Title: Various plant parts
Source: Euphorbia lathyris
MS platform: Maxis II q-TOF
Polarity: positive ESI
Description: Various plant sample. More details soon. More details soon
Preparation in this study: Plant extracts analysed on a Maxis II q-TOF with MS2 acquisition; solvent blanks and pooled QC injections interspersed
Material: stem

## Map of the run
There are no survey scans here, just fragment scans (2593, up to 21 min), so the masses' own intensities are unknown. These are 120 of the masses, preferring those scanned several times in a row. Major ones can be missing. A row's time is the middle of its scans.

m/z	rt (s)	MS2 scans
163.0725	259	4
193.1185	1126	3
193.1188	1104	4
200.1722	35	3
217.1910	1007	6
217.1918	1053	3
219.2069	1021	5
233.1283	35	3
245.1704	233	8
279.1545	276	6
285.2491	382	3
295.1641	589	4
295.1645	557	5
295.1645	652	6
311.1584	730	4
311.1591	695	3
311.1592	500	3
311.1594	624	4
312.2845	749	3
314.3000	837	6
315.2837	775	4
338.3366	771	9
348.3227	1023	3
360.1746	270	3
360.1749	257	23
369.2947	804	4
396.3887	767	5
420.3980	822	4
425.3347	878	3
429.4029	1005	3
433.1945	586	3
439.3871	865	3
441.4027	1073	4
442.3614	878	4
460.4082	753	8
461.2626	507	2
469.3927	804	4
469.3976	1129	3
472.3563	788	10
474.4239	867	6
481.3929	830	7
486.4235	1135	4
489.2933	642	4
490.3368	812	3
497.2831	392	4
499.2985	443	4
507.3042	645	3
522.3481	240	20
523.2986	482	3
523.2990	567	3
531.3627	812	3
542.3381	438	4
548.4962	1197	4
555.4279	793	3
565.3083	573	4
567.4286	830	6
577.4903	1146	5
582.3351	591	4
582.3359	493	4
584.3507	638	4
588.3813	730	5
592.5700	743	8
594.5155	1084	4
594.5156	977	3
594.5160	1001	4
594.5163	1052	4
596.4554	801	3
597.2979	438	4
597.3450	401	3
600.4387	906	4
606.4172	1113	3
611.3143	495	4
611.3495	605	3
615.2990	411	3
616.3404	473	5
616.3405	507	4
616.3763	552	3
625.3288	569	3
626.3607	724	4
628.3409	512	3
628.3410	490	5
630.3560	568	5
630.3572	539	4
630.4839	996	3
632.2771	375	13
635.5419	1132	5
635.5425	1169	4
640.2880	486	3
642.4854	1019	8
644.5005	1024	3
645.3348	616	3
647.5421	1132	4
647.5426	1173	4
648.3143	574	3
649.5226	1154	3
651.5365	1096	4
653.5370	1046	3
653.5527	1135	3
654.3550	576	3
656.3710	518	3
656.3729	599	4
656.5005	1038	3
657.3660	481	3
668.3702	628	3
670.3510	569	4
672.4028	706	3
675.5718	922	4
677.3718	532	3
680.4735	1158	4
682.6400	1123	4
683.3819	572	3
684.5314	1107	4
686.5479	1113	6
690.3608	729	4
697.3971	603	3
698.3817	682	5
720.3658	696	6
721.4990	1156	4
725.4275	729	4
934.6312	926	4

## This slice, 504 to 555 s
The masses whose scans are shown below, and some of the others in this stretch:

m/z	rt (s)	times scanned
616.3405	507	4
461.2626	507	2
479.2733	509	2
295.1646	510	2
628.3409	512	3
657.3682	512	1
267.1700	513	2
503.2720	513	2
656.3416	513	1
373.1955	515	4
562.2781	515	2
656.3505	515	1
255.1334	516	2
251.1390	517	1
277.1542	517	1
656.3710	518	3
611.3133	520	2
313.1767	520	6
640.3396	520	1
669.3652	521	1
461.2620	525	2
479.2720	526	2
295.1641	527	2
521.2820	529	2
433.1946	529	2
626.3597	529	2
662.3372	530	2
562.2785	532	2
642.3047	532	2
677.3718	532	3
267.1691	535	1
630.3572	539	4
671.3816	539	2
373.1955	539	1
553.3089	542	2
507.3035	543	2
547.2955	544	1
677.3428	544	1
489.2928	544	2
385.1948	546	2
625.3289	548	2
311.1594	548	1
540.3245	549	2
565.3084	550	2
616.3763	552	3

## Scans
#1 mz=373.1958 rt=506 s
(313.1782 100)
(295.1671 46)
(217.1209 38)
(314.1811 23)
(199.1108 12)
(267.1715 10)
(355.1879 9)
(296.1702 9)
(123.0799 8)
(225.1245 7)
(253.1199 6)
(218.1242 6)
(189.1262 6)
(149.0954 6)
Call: Best ion formula, uncertain: C22H29O5+. Estimated probability 0.55.
Annotated peaks:
355.1879 = C22H27O4+ loss of H2O
313.1782 = C20H25O3+ loss of C2H4O2
295.1671 = C20H23O2+ loss of C2H6O3
267.1715 = C19H23O+
253.1199 = C17H17O2+
225.1245 = C16H17O+
217.1209 = C14H17O2+
199.1108 = C14H15O+
189.1262 = C13H17O+
149.0954 = C10H13O+
123.0799 = C8H11O+

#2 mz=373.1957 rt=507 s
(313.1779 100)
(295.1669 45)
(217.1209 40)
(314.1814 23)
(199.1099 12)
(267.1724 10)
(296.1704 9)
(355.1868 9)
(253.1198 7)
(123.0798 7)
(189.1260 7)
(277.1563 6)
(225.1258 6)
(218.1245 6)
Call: Best ion formula, uncertain: C22H29O5+. Estimated probability 0.55.
Annotated peaks:
355.1868 = C22H27O4+ loss of H2O
313.1779 = C20H25O3+ loss of C2H4O2
295.1669 = C20H23O2+ loss of C2H6O3
277.1563 = C20H21O+
267.1724 = C19H23O+
253.1198 = C17H17O2+
225.1258 = C16H17O+
217.1209 = C14H17O2+
199.1099 = C14H15O+
189.1260 = C13H17O+
123.0798 = C8H11O+

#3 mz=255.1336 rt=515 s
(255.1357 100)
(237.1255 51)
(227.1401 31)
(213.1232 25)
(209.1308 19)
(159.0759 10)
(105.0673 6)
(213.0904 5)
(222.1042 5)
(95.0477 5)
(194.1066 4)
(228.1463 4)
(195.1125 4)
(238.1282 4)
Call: Candidate ion formulas, none certain: C12H19N2O4+, score 0.85. Top candidate: [M+H]+ of C12H18N2O4. If C12H19N2O4+: assigned ions: 237.1255 C12H17N2O3+, 227.1401 C11H19N2O3+, 213.1232 C10H17N2O3+, 195.1125 C10H15N2O2+, 159.0759 C6H11N2O3+, 105.0673 C3H9N2O2+, 95.0477 C6H7O+. Neutral losses: CO to 227.1401, C2H2O to 213.1232.

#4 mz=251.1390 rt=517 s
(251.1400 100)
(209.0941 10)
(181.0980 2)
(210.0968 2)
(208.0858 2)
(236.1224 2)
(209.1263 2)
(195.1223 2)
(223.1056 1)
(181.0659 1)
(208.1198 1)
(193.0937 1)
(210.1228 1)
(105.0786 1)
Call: Candidate ion formulas, none certain: C13H19N2O3+, score 0.24. Neutral losses: C2H4 to 223.1056, C2H2O to 209.1263.

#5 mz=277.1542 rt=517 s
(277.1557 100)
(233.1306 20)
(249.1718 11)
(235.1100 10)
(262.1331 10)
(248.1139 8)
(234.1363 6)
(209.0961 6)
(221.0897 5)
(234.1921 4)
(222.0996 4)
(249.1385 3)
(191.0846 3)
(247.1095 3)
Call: Neutral losses: C4H8 to 221.0897.

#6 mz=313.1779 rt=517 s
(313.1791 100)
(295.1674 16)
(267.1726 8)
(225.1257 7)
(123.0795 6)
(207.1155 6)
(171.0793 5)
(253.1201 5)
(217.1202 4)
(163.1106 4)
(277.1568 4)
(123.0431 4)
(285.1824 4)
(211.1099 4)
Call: Best ion formula, uncertain: C20H25O3+. A better scan would help confirm this. Estimated probability 0.55.
Annotated peaks:
313.1791 = C20H25O3+ (precursor)
295.1674 = C20H23O2+ loss of H2O
285.1824 = C19H25O2+ loss of CO
277.1568 = C20H21O+ loss of 2 H2O
267.1726 = C19H23O+ loss of CH2O2
253.1201 = C17H17O2+ loss of C3H8O
225.1257 = C16H17O+ loss of C4H8O2
217.1202 = C14H17O2+ loss of C6H8O
211.1099 = C15H15O+
207.1155 = C16H15+
171.0793 = C12H11O+
163.1106 = C11H15O+
123.0795 = C8H11O+
123.0431 = C7H7O2+

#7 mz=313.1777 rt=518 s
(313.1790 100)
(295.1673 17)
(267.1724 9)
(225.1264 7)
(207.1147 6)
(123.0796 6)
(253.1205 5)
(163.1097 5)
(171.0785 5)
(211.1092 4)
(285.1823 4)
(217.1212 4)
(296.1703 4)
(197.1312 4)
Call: Best ion formula, uncertain: C20H25O3+. A better scan would help confirm this. Estimated probability 0.64.
Annotated peaks:
313.1790 = C20H25O3+ (precursor)
295.1673 = C20H23O2+ loss of H2O
285.1823 = C19H25O2+ loss of CO
267.1724 = C19H23O+ loss of CH2O2
253.1205 = C17H17O2+ loss of C3H8O
225.1264 = C16H17O+ loss of C4H8O2
217.1212 = C14H17O2+ loss of C6H8O
211.1092 = C15H15O+
207.1147 = C16H15+
197.1312 = C15H17+
171.0785 = C12H11O+
163.1097 = C11H15O+
123.0796 = C8H11O+

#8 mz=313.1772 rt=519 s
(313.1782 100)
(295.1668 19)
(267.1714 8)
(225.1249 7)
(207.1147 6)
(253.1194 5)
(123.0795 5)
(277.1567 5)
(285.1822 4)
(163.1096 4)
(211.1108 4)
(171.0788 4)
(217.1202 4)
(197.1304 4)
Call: Best ion formula, uncertain: C20H25O3+. A better scan would help confirm this. Estimated probability 0.70.
Annotated peaks:
313.1782 = C20H25O3+ (precursor)
295.1668 = C20H23O2+ loss of H2O
285.1822 = C19H25O2+ loss of CO
277.1567 = C20H21O+ loss of 2 H2O
267.1714 = C19H23O+ loss of CH2O2
253.1194 = C17H17O2+ loss of C3H8O
225.1249 = C16H17O+ loss of C4H8O2
217.1202 = C14H17O2+ loss of C6H8O
211.1108 = C15H15O+
207.1147 = C16H15+
197.1304 = C15H17+
171.0788 = C12H11O+
163.1096 = C11H15O+
123.0795 = C8H11O+

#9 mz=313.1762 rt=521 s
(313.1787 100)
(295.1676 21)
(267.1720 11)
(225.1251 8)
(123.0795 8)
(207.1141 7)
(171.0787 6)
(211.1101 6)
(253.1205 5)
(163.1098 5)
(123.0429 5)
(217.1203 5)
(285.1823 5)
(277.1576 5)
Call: Best ion formula, uncertain: C20H25O3+. A better scan would help confirm this. Estimated probability 0.71.
Annotated peaks:
313.1787 = C20H25O3+ (precursor)
295.1676 = C20H23O2+ loss of H2O
285.1823 = C19H25O2+ loss of CO
277.1576 = C20H21O+ loss of 2 H2O
267.1720 = C19H23O+ loss of CH2O2
253.1205 = C17H17O2+ loss of C3H8O
225.1251 = C16H17O+ loss of C4H8O2
217.1203 = C14H17O2+ loss of C6H8O
211.1101 = C15H15O+
207.1141 = C16H15+
171.0787 = C12H11O+
163.1098 = C11H15O+
123.0795 = C8H11O+
123.0429 = C7H7O2+

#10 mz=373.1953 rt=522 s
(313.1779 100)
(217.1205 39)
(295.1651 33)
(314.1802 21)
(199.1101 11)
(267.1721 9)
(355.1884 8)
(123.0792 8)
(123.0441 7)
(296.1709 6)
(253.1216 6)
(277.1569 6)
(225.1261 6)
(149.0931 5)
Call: Best ion formula, uncertain: C22H29O5+. Estimated probability 0.55.
Annotated peaks:
355.1884 = C22H27O4+ loss of H2O
313.1779 = C20H25O3+ loss of C2H4O2
277.1569 = C20H21O+
267.1721 = C19H23O+
253.1216 = C17H17O2+
225.1261 = C16H17O+
217.1205 = C14H17O2+
199.1101 = C14H15O+
123.0792 = C8H11O+
123.0441 = C7H7O2+

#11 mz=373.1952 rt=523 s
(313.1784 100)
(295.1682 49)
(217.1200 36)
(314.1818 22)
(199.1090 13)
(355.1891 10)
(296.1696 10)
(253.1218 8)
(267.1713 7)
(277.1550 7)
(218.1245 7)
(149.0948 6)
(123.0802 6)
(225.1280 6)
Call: Best ion formula, uncertain: C22H29O5+. Estimated probability 0.55.
Annotated peaks:
355.1891 = C22H27O4+ loss of H2O
313.1784 = C20H25O3+ loss of C2H4O2
295.1682 = C20H23O2+ loss of C2H6O3
277.1550 = C20H21O+
267.1713 = C19H23O+
253.1218 = C17H17O2+
225.1280 = C16H17O+
217.1200 = C14H17O2+
199.1090 = C14H15O+
149.0948 = C10H13O+
123.0802 = C8H11O+

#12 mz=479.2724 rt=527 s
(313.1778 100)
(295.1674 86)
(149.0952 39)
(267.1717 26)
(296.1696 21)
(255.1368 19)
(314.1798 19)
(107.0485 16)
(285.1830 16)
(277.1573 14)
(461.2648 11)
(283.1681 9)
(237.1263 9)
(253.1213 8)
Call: Candidate ion formulas, none certain: C25H39N2O7+, score 0.18. Neutral losses: H2O to 461.2648.

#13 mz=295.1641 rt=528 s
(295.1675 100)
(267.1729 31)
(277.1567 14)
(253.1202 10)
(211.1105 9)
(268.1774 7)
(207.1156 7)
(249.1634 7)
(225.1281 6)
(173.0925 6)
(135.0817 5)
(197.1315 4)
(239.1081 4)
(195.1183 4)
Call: Candidate ion formulas, none certain: C15H23N2O4+, score 0.83. Top candidate: [M+H]+ of C15H22N2O4. If C15H23N2O4+: assigned product ions: 277.1567 C15H21N2O3+, 267.1729 C14H23N2O3+, 253.1202 C12H17N2O4+, 173.0925 C7H13N2O3+, 135.0817 C9H11O+.

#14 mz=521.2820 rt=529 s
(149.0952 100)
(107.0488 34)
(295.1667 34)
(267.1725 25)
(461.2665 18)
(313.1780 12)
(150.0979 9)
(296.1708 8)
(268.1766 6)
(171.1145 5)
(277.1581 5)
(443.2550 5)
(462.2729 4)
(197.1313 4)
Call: Candidate ion formulas, none certain: C27H41N2O8+, score 0.12.

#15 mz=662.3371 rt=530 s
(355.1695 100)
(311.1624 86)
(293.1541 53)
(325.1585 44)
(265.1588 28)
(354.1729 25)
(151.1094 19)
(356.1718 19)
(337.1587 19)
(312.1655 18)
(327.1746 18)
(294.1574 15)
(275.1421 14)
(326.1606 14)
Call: Candidate ion formulas, none certain: C31H52NO14+, score 0.24.

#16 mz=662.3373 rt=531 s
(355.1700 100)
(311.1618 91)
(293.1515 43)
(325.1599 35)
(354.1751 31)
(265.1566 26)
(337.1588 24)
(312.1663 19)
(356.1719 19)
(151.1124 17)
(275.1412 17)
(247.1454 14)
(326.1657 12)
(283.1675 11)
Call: Candidate ion formulas, none certain: C31H52NO14+, score 0.24.

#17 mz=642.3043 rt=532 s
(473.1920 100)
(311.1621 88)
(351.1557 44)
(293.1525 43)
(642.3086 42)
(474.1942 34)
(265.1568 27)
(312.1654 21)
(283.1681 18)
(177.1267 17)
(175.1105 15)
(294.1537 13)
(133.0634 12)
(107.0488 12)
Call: Candidate ion formulas, none certain: C38H44NO8+, score 0.11.

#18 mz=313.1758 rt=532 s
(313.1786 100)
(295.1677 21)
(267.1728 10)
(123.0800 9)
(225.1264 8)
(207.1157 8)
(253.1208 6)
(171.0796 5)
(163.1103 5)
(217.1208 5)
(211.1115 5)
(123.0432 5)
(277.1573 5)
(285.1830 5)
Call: Best ion formula, uncertain: C20H25O3+. A better scan would help confirm this. Estimated probability 0.75.
Annotated peaks:
313.1786 = C20H25O3+ (precursor)
295.1677 = C20H23O2+ loss of H2O
285.1830 = C19H25O2+ loss of CO
277.1573 = C20H21O+ loss of 2 H2O
267.1728 = C19H23O+ loss of CH2O2
253.1208 = C17H17O2+ loss of C3H8O
225.1264 = C16H17O+ loss of C4H8O2
217.1208 = C14H17O2+ loss of C6H8O
211.1115 = C15H15O+
207.1157 = C16H15+
171.0796 = C12H11O+
163.1103 = C11H15O+
123.0800 = C8H11O+
123.0432 = C7H7O2+

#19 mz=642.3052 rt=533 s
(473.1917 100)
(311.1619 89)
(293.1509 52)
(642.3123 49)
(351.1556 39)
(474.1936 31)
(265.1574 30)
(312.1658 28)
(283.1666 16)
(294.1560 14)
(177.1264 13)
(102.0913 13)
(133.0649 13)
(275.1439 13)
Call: Candidate ion formulas, none certain: C38H44NO8+, score 0.13.

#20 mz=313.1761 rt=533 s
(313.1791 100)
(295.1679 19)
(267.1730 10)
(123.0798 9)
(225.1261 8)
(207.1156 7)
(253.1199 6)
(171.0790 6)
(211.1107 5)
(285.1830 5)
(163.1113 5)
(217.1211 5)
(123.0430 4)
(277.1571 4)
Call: Best ion formula, uncertain: C20H25O3+. A better scan would help confirm this. Estimated probability 0.68.
Annotated peaks:
313.1791 = C20H25O3+ (precursor)
295.1679 = C20H23O2+ loss of H2O
285.1830 = C19H25O2+ loss of CO
277.1571 = C20H21O+ loss of 2 H2O
267.1730 = C19H23O+ loss of CH2O2
253.1199 = C17H17O2+ loss of C3H8O
225.1261 = C16H17O+ loss of C4H8O2
217.1211 = C14H17O2+ loss of C6H8O
211.1107 = C15H15O+
207.1156 = C16H15+
171.0790 = C12H11O+
163.1113 = C11H15O+
123.0798 = C8H11O+
123.0430 = C7H7O2+

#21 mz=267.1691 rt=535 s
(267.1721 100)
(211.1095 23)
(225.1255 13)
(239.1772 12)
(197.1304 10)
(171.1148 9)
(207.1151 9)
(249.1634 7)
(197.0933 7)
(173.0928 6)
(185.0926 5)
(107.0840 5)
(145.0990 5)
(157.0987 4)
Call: Candidate ion formulas, none certain: C14H23N2O3+, score 0.25.

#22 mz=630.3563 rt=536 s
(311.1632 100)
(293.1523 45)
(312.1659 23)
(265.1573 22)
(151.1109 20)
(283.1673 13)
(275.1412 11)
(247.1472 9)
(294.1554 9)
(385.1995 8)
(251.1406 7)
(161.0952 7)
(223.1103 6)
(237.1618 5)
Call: C35H52NO9+; most likely C35H48O9 as [M+NH4]+. No structure assigned. Estimated probability 0.99. Class: Prenol lipids.
Annotated peaks:
385.1995 = C23H29O5+
311.1632 = C20H23O3+
293.1523 = C20H21O2+
283.1673 = C19H23O2+
275.1412 = C20H19O+
265.1573 = C19H21O+
251.1406 = C18H19O+
247.1472 = C19H19+
237.1618 = C18H21+
223.1103 = C16H15O+
161.0952 = C11H13O+
151.1109 = C10H15O+

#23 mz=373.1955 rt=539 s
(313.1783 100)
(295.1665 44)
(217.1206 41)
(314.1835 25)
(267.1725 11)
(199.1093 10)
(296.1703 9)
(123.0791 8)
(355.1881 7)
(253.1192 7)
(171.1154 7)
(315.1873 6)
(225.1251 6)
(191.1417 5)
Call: Best ion formula, uncertain: C22H29O5+. Estimated probability 0.55.
Annotated peaks:
355.1881 = C22H27O4+ loss of H2O
313.1783 = C20H25O3+ loss of C2H4O2
295.1665 = C20H23O2+ loss of C2H6O3
267.1725 = C19H23O+
253.1192 = C17H17O2+
225.1251 = C16H17O+
217.1206 = C14H17O2+
199.1093 = C14H15O+
191.1417 = C13H19O+
171.1154 = C13H15+
123.0791 = C8H11O+

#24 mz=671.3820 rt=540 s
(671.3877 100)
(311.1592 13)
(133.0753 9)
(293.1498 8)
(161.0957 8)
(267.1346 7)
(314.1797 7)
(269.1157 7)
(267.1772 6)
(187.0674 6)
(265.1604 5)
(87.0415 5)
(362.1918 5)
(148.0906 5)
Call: Best ion formula, uncertain: C37H55N2O9+. This ion alone may not settle the call. Estimated probability 0.68.
Annotated peaks:
671.3877 = C37H55N2O9+ (precursor)
314.1797 = C12H28NO8+
311.1592 = C15H23N2O5+
267.1772 = C12H27O6+
265.1604 = C19H21O+
161.0957 = C11H13O+
133.0753 = C8H9N2+

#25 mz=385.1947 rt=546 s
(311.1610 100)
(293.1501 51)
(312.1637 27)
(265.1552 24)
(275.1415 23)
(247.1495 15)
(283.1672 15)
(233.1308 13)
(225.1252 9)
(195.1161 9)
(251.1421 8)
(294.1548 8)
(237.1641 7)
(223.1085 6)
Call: Candidate ion formulas, none certain: C23H30O3P+, score 0.18.

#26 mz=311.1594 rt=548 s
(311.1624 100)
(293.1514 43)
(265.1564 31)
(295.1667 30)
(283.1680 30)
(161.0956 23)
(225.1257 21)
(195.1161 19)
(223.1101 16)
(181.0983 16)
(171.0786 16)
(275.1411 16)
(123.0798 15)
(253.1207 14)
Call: Candidate ion formulas, none certain: C13H28O6P+, score 0.42.

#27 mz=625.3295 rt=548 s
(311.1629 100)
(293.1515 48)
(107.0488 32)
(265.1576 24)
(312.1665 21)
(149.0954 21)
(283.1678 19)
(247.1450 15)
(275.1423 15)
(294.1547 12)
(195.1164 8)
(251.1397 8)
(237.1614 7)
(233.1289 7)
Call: C36H49O9+; most likely C36H48O9 as [M+H]+. No structure assigned. Estimated probability 0.77.
Annotated peaks:
311.1629 = C20H23O3+
293.1515 = C20H21O2+
283.1678 = C19H23O2+
275.1423 = C20H19O+
265.1576 = C19H21O+
251.1397 = C18H19O+
247.1450 = C19H19+
237.1614 = C18H21+
195.1164 = C15H15+
149.0954 = C10H13O+
107.0488 = C7H7O+

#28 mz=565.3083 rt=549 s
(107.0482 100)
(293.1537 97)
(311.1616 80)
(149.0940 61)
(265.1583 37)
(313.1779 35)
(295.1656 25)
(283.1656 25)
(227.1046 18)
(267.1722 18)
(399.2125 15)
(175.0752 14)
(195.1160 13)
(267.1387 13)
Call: Best ion formula, uncertain: C34H45O7+. Estimated probability 0.76.
Annotated peaks:
399.2125 = C24H31O5+
313.1779 = C20H25O3+
311.1616 = C20H23O3+
295.1656 = C20H23O2+
293.1537 = C20H21O2+
283.1656 = C19H23O2+
267.1722 = C19H23O+
267.1387 = C18H19O2+
265.1583 = C19H21O+
227.1046 = C15H15O2+
195.1160 = C15H15+
175.0752 = C11H11O2+
149.0940 = C10H13O+
107.0482 = C7H7O+

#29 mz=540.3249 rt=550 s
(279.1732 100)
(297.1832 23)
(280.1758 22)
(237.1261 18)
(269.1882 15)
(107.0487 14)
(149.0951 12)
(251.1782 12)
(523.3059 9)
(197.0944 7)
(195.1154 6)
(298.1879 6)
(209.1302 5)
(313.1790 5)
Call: Candidate ion formulas, none certain: C25H51NO9P+, score 0.11.

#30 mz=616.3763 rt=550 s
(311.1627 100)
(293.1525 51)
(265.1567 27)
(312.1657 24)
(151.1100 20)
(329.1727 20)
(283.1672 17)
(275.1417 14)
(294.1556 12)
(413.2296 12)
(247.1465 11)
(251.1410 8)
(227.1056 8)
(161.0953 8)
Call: Candidate ion formulas, none certain: C35H55NO6P+, score 0.30.

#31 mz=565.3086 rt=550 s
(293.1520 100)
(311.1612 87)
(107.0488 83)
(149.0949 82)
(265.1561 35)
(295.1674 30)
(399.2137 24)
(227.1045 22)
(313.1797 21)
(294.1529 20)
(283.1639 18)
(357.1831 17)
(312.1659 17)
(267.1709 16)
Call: Best ion formula, uncertain: C34H45O7+. A better scan would help confirm this. Estimated probability 0.75.
Annotated peaks:
399.2137 = C24H31O5+
357.1831 = C25H25O2+
313.1797 = C20H25O3+
311.1612 = C20H23O3+
295.1674 = C20H23O2+
293.1520 = C20H21O2+
267.1709 = C19H23O+
265.1561 = C19H21O+
227.1045 = C15H15O2+
149.0949 = C10H13O+
107.0488 = C7H7O+

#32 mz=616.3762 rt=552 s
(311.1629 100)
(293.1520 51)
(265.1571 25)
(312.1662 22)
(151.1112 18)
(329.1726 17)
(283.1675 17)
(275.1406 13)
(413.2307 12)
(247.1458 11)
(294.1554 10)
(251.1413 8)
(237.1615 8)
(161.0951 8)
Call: Candidate ion formulas, none certain: C35H55NO6P+, score 0.28.

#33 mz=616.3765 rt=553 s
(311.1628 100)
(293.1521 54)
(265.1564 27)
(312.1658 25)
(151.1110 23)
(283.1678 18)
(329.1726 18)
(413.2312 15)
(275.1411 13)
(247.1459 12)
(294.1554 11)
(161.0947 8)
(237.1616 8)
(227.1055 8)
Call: Candidate ion formulas, none certain: C35H55NO6P+, score 0.28.

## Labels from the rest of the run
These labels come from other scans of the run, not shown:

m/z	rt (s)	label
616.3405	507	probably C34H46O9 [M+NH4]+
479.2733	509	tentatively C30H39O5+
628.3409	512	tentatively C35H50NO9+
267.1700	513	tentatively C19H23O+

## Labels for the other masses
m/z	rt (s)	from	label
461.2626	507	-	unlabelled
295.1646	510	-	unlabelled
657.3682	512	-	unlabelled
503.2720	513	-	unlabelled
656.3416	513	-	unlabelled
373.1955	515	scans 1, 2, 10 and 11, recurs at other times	tentatively C22H29O5+ (perhaps background, or a peak's tail)
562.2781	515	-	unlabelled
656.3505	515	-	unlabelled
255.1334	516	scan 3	unlabelled
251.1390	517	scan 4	unlabelled
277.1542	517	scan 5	unlabelled
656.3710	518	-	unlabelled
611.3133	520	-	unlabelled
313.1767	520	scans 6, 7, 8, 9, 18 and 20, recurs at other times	tentatively C20H25O3+ (perhaps background, or a peak's tail)
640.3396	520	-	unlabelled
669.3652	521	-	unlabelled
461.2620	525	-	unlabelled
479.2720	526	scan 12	unlabelled
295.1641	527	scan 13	unlabelled
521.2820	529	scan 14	unlabelled
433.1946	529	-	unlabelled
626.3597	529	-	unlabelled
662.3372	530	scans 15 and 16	unlabelled
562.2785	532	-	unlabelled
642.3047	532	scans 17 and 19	unlabelled
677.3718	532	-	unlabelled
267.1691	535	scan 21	unlabelled
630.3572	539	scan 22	probably C35H48O9 [M+NH4]+
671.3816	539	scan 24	tentatively C37H55N2O9+
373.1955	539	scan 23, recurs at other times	tentatively C22H29O5+ (perhaps background, or a peak's tail)
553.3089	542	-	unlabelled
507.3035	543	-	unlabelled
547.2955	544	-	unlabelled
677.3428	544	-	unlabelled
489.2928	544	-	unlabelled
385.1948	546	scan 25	unlabelled
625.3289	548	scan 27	probably C36H48O9 [M+H]+
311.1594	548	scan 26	unlabelled
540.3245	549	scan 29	unlabelled
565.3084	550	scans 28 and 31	tentatively C34H45O7+
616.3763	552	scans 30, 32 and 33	unlabelled